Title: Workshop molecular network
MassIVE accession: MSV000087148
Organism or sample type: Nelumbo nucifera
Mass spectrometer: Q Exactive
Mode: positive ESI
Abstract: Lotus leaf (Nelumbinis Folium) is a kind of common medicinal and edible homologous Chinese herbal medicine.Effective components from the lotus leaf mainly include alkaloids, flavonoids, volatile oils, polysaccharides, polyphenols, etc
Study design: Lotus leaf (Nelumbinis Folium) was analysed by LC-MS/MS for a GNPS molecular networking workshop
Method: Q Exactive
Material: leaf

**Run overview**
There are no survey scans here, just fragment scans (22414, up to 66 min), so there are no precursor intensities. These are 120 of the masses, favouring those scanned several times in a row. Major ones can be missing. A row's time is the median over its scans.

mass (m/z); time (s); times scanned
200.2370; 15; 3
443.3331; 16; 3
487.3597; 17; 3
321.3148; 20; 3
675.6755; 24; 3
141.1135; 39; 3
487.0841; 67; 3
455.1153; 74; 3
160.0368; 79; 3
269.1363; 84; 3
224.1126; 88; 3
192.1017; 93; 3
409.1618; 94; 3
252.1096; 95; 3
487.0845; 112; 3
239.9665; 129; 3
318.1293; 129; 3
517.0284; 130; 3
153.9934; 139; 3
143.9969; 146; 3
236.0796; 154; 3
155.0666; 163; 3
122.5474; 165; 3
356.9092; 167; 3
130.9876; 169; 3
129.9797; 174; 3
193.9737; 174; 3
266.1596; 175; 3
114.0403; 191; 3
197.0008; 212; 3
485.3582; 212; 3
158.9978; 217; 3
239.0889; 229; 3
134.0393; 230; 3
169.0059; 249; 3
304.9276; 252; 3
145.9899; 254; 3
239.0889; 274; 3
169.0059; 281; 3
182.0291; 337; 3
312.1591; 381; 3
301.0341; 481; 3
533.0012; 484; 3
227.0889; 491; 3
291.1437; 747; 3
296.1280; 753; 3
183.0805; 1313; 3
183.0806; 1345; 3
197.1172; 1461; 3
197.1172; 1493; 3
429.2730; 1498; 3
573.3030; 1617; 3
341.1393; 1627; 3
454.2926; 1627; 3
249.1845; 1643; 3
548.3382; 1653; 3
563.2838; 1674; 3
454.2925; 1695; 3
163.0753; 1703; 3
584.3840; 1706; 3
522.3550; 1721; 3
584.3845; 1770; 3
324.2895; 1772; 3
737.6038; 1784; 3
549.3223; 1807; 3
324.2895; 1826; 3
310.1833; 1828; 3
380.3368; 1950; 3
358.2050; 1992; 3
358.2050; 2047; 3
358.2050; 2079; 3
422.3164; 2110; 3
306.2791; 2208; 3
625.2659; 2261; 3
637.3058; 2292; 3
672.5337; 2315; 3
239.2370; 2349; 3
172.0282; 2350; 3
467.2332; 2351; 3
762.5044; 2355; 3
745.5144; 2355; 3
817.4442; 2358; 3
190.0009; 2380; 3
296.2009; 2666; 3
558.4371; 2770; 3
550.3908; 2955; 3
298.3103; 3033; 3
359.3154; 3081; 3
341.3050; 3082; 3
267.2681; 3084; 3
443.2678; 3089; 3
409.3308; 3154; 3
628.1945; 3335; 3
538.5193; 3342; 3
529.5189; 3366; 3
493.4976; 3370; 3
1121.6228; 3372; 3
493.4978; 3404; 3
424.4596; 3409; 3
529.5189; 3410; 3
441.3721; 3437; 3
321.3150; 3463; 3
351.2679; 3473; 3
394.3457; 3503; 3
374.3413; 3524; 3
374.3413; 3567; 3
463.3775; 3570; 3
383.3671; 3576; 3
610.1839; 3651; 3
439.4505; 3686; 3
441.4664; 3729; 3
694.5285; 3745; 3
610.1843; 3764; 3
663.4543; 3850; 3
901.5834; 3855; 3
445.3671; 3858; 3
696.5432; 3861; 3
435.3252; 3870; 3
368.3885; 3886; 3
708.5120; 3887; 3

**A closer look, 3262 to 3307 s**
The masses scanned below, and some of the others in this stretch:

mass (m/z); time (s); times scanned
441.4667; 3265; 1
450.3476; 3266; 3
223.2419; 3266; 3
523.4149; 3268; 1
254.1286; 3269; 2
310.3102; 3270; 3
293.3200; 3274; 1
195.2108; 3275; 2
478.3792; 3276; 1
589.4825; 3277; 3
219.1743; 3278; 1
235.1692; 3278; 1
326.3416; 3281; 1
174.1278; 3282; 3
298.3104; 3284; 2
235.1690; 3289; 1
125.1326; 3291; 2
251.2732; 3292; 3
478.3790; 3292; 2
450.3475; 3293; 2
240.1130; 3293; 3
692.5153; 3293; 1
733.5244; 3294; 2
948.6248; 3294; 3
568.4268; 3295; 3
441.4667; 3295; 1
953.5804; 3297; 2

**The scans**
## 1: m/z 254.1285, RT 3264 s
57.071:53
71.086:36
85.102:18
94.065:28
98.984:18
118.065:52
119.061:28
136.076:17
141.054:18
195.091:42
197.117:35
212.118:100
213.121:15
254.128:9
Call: Likely formula C15H15N3O ([M+H]+, ion C15H16N3O+). (p = 0.92). Class: Benzene and substituted derivatives.
Peak assignments:
m/z 57.071 C4H9+
m/z 71.086 C5H11+
m/z 94.065 C6H8N+
m/z 118.065 C8H8N+
m/z 119.061 C7H7N2+
m/z 136.076 C8H10NO+
m/z 195.091 C13H11N2+ loss of C2H5NO
m/z 212.118 C13H14N3+ loss of C2H2O
m/z 254.128 C15H16N3O+ precursor
Structure candidates for C15H15N3O [M+H]+, most likely first:
N-(N,N'-diphenylcarbamimidoyl)acetamide, CC(=O)NC(=Nc1ccccc1)Nc1ccccc1 14%
CC(=O)N(C(N)=Nc1ccccc1)c1ccccc1 (in silico) 4%
something else 82%

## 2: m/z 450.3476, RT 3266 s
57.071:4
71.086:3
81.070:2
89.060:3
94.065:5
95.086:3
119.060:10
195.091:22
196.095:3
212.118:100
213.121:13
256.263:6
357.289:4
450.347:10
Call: Likely formula C29H43N3O ([M+H]+, ion C29H44N3O+). (p = 0.93).
Peak assignments:
m/z 94.065 C6H8N+
m/z 119.060 C7H7N2+
m/z 195.091 C13H11N2+
m/z 212.118 C13H14N3+
m/z 256.263 C16H34NO+
m/z 450.347 C29H44N3O+ precursor
Structure candidates for C29H43N3O [M+H]+, most likely first:
CCCCCCCCCCCCCCCC(=O)NC(=Nc1ccccc1)Nc1ccccc1 (in silico) 22%
something else 78%

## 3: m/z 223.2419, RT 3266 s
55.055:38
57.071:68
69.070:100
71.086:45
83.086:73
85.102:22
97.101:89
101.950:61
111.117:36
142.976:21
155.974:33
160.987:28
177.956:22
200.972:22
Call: Ion formula C16H31+; adduct and structure open. (p = 0.99).
Peak assignments:
m/z 55.055 C4H7+
m/z 57.071 C4H9+
m/z 69.070 C5H9+
m/z 71.086 C5H11+
m/z 83.086 C6H11+
m/z 85.102 C6H13+
m/z 97.101 C7H13+
m/z 111.117 C8H15+

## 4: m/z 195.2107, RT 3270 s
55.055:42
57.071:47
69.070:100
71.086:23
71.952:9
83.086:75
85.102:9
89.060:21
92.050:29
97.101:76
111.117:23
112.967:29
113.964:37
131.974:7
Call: Ion formula C14H27+; adduct and structure open. (p = 0.99).
Peak assignments:
m/z 55.055 C4H7+
m/z 57.071 C4H9+
m/z 69.070 C5H9+
m/z 71.086 C5H11+
m/z 83.086 C6H11+
m/z 85.102 C6H13+
m/z 97.101 C7H13+ loss of C7H14
m/z 111.117 C8H15+ loss of C6H12

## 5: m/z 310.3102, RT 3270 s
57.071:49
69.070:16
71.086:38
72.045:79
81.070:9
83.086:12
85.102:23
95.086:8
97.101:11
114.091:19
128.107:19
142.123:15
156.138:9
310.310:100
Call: Ion formula C20H40NO+; adduct and structure open. (p = 1.00).
Peak assignments:
m/z 57.071 C4H9+
m/z 69.070 C5H9+
m/z 71.086 C5H11+
m/z 72.045 C3H6NO+
m/z 81.070 C6H9+
m/z 83.086 C6H11+
m/z 85.102 C6H13+
m/z 95.086 C7H11+
m/z 97.101 C7H13+
m/z 114.091 C6H12NO+
m/z 128.107 C7H14NO+
m/z 142.123 C8H16NO+
m/z 156.138 C9H18NO+
m/z 310.310 C20H40NO+ precursor

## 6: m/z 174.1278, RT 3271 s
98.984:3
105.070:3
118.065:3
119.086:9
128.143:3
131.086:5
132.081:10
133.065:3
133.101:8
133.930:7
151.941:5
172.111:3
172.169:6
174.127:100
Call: Ion formula C12H16N+; adduct and structure open. (p = 0.99).
Peak assignments:
m/z 105.070 C8H9+ loss of C4H7N
m/z 118.065 C8H8N+ loss of C4H8
m/z 119.086 C9H11+ loss of C3H5N
m/z 131.086 C10H11+ loss of C2H5N
m/z 132.081 C9H10N+ loss of C3H6
m/z 133.101 C10H13+ loss of C2H3N
m/z 174.127 C12H16N+ precursor

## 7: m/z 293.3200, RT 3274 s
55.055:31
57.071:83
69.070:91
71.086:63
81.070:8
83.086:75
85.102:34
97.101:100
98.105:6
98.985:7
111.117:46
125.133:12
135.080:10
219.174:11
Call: Ion formula C21H41+; adduct and structure open. (p = 0.93).
Peak assignments:
m/z 55.055 C4H7+
m/z 57.071 C4H9+
m/z 69.070 C5H9+
m/z 71.086 C5H11+
m/z 81.070 C6H9+
m/z 83.086 C6H11+
m/z 85.102 C6H13+
m/z 97.101 C7H13+
m/z 111.117 C8H15+
m/z 125.133 C9H17+

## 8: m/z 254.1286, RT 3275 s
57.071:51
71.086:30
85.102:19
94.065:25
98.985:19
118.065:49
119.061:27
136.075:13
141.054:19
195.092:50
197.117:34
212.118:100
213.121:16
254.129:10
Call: Likely formula C15H15N3O ([M+H]+, ion C15H16N3O+). (p = 0.92). Class: Benzene and substituted derivatives.
Peak assignments:
m/z 57.071 C4H9+
m/z 71.086 C5H11+
m/z 94.065 C6H8N+
m/z 118.065 C8H8N+
m/z 119.061 C7H7N2+
m/z 136.075 C8H10NO+
m/z 195.092 C13H11N2+ loss of C2H5NO
m/z 212.118 C13H14N3+ loss of C2H2O
m/z 254.129 C15H16N3O+ precursor
Structure candidates for C15H15N3O [M+H]+, most likely first:
N-(N,N'-diphenylcarbamimidoyl)acetamide, CC(=O)NC(=Nc1ccccc1)Nc1ccccc1 14%
CC(=O)N(C(N)=Nc1ccccc1)c1ccccc1 (in silico) 4%
something else 82%

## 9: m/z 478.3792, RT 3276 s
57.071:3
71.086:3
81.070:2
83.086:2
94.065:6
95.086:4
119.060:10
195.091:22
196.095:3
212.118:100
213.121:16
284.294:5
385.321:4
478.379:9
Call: Likely formula C31H47N3O ([M+H]+, ion C31H48N3O+). (p = 0.91). Class: Benzene and substituted derivatives.
Peak assignments:
m/z 94.065 C6H8N+
m/z 119.060 C7H7N2+
m/z 195.091 C13H11N2+
m/z 212.118 C13H14N3+
m/z 284.294 C18H38NO+
m/z 478.379 C31H48N3O+ precursor
Structure candidates for C31H47N3O [M+H]+, most likely first:
CCCCCCCCCCCCCCCCCC(=O)NC(=Nc1ccccc1)Nc1ccccc1 (in silico) 20%
something else 80%

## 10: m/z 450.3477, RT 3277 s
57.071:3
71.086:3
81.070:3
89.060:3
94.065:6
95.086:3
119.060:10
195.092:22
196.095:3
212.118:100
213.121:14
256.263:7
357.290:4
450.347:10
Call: Likely formula C29H43N3O ([M+H]+, ion C29H44N3O+). (p = 0.93).
Peak assignments:
m/z 94.065 C6H8N+
m/z 119.060 C7H7N2+
m/z 195.092 C13H11N2+
m/z 212.118 C13H14N3+
m/z 256.263 C16H34NO+
m/z 357.290 C23H37N2O+ loss of C6H7N
m/z 450.347 C29H44N3O+ precursor
Structure candidates for C29H43N3O [M+H]+, most likely first:
CCCCCCCCCCCCCCCC(=O)NC(=Nc1ccccc1)Nc1ccccc1 (in silico) 22%
something else 78%

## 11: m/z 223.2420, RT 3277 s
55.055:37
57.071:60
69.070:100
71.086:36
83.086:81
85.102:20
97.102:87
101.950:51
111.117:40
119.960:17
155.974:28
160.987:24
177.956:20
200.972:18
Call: Ion formula C16H31+; adduct and structure open. (p = 0.99).
Peak assignments:
m/z 55.055 C4H7+
m/z 57.071 C4H9+
m/z 69.070 C5H9+
m/z 71.086 C5H11+
m/z 83.086 C6H11+
m/z 85.102 C6H13+
m/z 97.102 C7H13+
m/z 111.117 C8H15+

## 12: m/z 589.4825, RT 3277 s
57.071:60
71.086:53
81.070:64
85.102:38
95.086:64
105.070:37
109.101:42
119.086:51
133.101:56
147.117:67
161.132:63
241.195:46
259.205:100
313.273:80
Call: Likely formula C37H64O5 ([M+H]+, ion C37H65O5+). (p = 0.91). Class: Glycerolipids.
Peak assignments:
m/z 57.071 C4H9+
m/z 71.086 C5H11+
m/z 81.070 C6H9+
m/z 85.102 C6H13+
m/z 95.086 C7H11+
m/z 105.070 C8H9+
m/z 109.101 C8H13+
m/z 119.086 C9H11+
m/z 133.101 C10H13+
m/z 147.117 C11H15+
m/z 161.132 C12H17+
m/z 241.195 C18H25+
m/z 259.205 C18H27O+

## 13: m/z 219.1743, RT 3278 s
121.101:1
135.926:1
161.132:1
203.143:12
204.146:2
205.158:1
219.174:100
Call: Ion formula C15H23O+; adduct and structure open. May be an in-source fragment. (p = 1.00).
Peak assignments:
m/z 121.101 C9H13+ loss of C6H10O
m/z 161.132 C12H17+ loss of C3H6O
m/z 203.143 C14H19O+ loss of CH4
m/z 205.158 C14H21O+ loss of CH2
m/z 219.174 C15H23O+ precursor

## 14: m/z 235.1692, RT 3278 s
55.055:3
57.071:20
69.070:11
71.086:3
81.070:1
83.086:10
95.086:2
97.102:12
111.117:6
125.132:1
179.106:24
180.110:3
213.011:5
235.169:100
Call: Likely formula C15H22O2 ([M+H]+, ion C15H23O2+). (p = 1.00).
Peak assignments:
m/z 55.055 C4H7+
m/z 57.071 C4H9+
m/z 69.070 C5H9+
m/z 71.086 C5H11+
m/z 81.070 C6H9+
m/z 83.086 C6H11+
m/z 95.086 C7H11+
m/z 97.102 C7H13+
m/z 111.117 C8H15+
m/z 125.132 C9H17+
m/z 179.106 C11H15O2+ loss of C4H8
m/z 235.169 C15H23O2+ precursor
Structure candidates for C15H22O2 [M+H]+, most likely first:
3,5-Ditert-butyl-4-hydroxybenzaldehyde, CC(C)(C)c1cc(C=O)cc(C(C)(C)C)c1O 44%
3,5-Di-tert-butylsalicylaldehyde, CC(C)(C)c1cc(C=O)c(O)c(C(C)(C)C)c1 34%
something else 22%

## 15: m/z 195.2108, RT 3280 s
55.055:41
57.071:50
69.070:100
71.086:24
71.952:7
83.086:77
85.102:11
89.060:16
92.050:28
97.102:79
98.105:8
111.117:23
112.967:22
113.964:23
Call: Ion formula C14H27+; adduct and structure open. (p = 0.99).
Peak assignments:
m/z 55.055 C4H7+
m/z 57.071 C4H9+
m/z 69.070 C5H9+
m/z 71.086 C5H11+
m/z 83.086 C6H11+
m/z 85.102 C6H13+
m/z 97.102 C7H13+ loss of C7H14
m/z 111.117 C8H15+ loss of C6H12

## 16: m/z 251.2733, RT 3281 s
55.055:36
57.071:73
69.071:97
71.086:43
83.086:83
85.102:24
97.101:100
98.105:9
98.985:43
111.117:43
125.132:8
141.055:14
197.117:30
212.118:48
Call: Ion formula C18H35+; adduct and structure open. (p = 0.98).
Peak assignments:
m/z 55.055 C4H7+
m/z 57.071 C4H9+
m/z 69.071 C5H9+
m/z 71.086 C5H11+
m/z 83.086 C6H11+
m/z 85.102 C6H13+
m/z 97.101 C7H13+
m/z 111.117 C8H15+
m/z 125.132 C9H17+

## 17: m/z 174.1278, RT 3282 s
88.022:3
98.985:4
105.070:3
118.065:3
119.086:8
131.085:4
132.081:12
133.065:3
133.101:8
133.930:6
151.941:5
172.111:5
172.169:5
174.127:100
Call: Ion formula C12H16N+; adduct and structure open. (p = 0.99).
Peak assignments:
m/z 105.070 C8H9+ loss of C4H7N
m/z 118.065 C8H8N+ loss of C4H8
m/z 119.086 C9H11+ loss of C3H5N
m/z 131.085 C10H11+ loss of C2H5N
m/z 132.081 C9H10N+ loss of C3H6
m/z 133.101 C10H13+ loss of C2H3N
m/z 174.127 C12H16N+ precursor

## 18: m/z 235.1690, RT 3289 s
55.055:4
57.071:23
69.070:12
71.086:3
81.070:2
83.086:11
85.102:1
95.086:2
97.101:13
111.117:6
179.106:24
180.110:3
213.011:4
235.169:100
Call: Likely formula C15H22O2 ([M+H]+, ion C15H23O2+). (p = 1.00).
Peak assignments:
m/z 55.055 C4H7+
m/z 57.071 C4H9+
m/z 69.070 C5H9+
m/z 71.086 C5H11+
m/z 81.070 C6H9+
m/z 83.086 C6H11+
m/z 85.102 C6H13+
m/z 95.086 C7H11+
m/z 97.101 C7H13+
m/z 111.117 C8H15+
m/z 179.106 C11H15O2+ loss of C4H8
m/z 235.169 C15H23O2+ precursor

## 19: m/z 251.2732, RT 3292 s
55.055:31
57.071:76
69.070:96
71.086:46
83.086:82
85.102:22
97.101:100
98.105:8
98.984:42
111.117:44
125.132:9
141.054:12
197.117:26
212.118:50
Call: Ion formula C18H35+; adduct and structure open. (p = 0.98).
Peak assignments:
m/z 55.055 C4H7+
m/z 57.071 C4H9+
m/z 69.070 C5H9+
m/z 71.086 C5H11+
m/z 83.086 C6H11+
m/z 85.102 C6H13+
m/z 97.101 C7H13+
m/z 111.117 C8H15+
m/z 125.132 C9H17+

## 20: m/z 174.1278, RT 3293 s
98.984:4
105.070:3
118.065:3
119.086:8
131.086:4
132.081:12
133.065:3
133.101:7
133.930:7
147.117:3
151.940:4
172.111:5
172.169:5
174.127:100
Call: Ion formula C12H16N+; adduct and structure open. (p = 0.99).
Peak assignments:
m/z 105.070 C8H9+ loss of C4H7N
m/z 118.065 C8H8N+ loss of C4H8
m/z 119.086 C9H11+ loss of C3H5N
m/z 131.086 C10H11+ loss of C2H5N
m/z 132.081 C9H10N+ loss of C3H6
m/z 133.101 C10H13+ loss of C2H3N
m/z 147.117 C11H15+ loss of HCN
m/z 174.127 C12H16N+ precursor

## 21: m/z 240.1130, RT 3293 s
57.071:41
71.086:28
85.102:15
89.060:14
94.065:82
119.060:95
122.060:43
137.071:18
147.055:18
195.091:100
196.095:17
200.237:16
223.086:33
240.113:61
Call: Ion formula C14H14N3O+; adduct and structure open. (p = 0.99).
Peak assignments:
m/z 57.071 C4H9+
m/z 94.065 C6H8N+
m/z 119.060 C7H7N2+
m/z 122.060 C7H8NO+
m/z 137.071 C7H9N2O+
m/z 147.055 C8H7N2O+ loss of C6H7N
m/z 195.091 C13H11N2+ loss of CH3NO
m/z 223.086 C14H11N2O+ loss of NH3
m/z 240.113 C14H14N3O+ precursor

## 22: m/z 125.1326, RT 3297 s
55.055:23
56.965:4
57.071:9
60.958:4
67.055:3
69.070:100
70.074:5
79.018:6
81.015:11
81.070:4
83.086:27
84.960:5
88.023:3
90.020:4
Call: Ion formula C9H17+; adduct and structure open. (p = 1.00).
Peak assignments:
m/z 55.055 C4H7+ loss of C5H10
m/z 57.071 C4H9+ loss of C5H8
m/z 69.070 C5H9+ loss of C4H8
m/z 81.070 C6H9+ loss of C3H8
m/z 83.086 C6H11+ loss of C3H6

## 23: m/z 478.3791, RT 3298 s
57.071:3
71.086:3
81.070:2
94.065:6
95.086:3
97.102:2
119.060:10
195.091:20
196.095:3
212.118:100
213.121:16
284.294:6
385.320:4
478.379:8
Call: Likely formula C31H47N3O ([M+H]+, ion C31H48N3O+). (p = 0.91). Class: Benzene and substituted derivatives.
Peak assignments:
m/z 94.065 C6H8N+
m/z 119.060 C7H7N2+
m/z 195.091 C13H11N2+
m/z 212.118 C13H14N3+
m/z 284.294 C18H38NO+
m/z 478.379 C31H48N3O+ precursor
Structure candidates for C31H47N3O [M+H]+, most likely first:
CCCCCCCCCCCCCCCCCC(=O)NC(=Nc1ccccc1)Nc1ccccc1 (in silico) 20%
something else 80%

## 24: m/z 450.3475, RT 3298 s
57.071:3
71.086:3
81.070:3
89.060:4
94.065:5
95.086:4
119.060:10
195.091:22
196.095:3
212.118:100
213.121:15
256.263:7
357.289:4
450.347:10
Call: Likely formula C29H43N3O ([M+H]+, ion C29H44N3O+). (p = 0.93).
Peak assignments:
m/z 94.065 C6H8N+
m/z 119.060 C7H7N2+
m/z 195.091 C13H11N2+
m/z 212.118 C13H14N3+
m/z 256.263 C16H34NO+
m/z 357.289 C23H37N2O+ loss of C6H7N
m/z 450.347 C29H44N3O+ precursor
Structure candidates for C29H43N3O [M+H]+, most likely first:
CCCCCCCCCCCCCCCC(=O)NC(=Nc1ccccc1)Nc1ccccc1 (in silico) 22%
something else 78%

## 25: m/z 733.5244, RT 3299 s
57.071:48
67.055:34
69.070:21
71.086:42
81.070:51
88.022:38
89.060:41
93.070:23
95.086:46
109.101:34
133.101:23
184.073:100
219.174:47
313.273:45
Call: Low-mass fragments fit 133.101 C10H13+, 109.101 C8H13+, 95.086 C7H11+, 93.070 C7H9+, 89.060 C4H9O2+, 81.070 C6H9+, 71.086 C5H11+.

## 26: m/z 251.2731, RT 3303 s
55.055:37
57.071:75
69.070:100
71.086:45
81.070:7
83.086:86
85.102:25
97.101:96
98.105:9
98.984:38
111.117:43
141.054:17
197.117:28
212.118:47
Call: Ion formula C18H35+; adduct and structure open. (p = 0.98).
Peak assignments:
m/z 55.055 C4H7+
m/z 57.071 C4H9+
m/z 69.070 C5H9+
m/z 71.086 C5H11+
m/z 81.070 C6H9+
m/z 83.086 C6H11+
m/z 85.102 C6H13+
m/z 97.101 C7H13+
m/z 111.117 C8H15+

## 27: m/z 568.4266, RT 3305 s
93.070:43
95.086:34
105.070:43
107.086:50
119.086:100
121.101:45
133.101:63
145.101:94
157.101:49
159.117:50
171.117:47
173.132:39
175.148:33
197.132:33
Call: Low-mass fragments fit 173.132 C13H17+, 159.117 C12H15+, 157.101 C12H13+, 145.101 C11H13+, 133.101 C10H13+, 121.101 C9H13+, 119.086 C9H11+, 107.086 C8H11+, 105.070 C8H9+, 95.086 C7H11+, 93.070 C7H9+.

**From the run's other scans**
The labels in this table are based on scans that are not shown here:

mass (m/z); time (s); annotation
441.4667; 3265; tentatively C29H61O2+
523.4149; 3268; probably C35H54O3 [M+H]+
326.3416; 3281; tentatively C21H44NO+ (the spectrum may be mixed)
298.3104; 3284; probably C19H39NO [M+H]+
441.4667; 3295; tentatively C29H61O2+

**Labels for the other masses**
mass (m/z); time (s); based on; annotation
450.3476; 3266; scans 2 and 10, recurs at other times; probably C29H43N3O [M+H]+ (perhaps background, or a peak's tail)
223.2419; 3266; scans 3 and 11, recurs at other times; C16H31+ (perhaps background, or a peak's tail)
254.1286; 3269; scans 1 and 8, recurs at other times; probably C15H15N3O [M+H]+ (perhaps background, or a peak's tail)
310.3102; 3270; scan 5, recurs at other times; C20H40NO+ (perhaps background, or a peak's tail)
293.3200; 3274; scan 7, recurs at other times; C21H41+ (perhaps background, or a peak's tail)
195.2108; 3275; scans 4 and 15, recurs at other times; C14H27+ (perhaps background, or a peak's tail)
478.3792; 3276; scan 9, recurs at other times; probably C31H47N3O [M+H]+ (perhaps background, or a peak's tail)
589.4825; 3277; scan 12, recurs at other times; probably C37H64O5 [M+H]+ (perhaps background, or a peak's tail)
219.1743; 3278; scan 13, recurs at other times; C15H23O+ (perhaps background, or a peak's tail)
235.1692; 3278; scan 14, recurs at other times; probably C15H22O2 [M+H]+ (perhaps background, or a peak's tail)
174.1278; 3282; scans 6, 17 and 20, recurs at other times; C12H16N+ (perhaps background, or a peak's tail)
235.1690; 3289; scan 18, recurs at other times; probably C15H22O2 [M+H]+ (perhaps background, or a peak's tail)
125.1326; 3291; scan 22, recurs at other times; C9H17+ (perhaps background, or a peak's tail)
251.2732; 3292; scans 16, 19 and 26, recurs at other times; C18H35+ (perhaps background, or a peak's tail)
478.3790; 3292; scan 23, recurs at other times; probably C31H47N3O [M+H]+ (perhaps background, or a peak's tail)
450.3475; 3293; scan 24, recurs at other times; probably C29H43N3O [M+H]+ (perhaps background, or a peak's tail)
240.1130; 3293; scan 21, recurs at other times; C14H14N3O+ (perhaps background, or a peak's tail)
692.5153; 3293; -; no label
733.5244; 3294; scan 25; no label
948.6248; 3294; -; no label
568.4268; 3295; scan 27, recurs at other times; no label (perhaps background, or a peak's tail)
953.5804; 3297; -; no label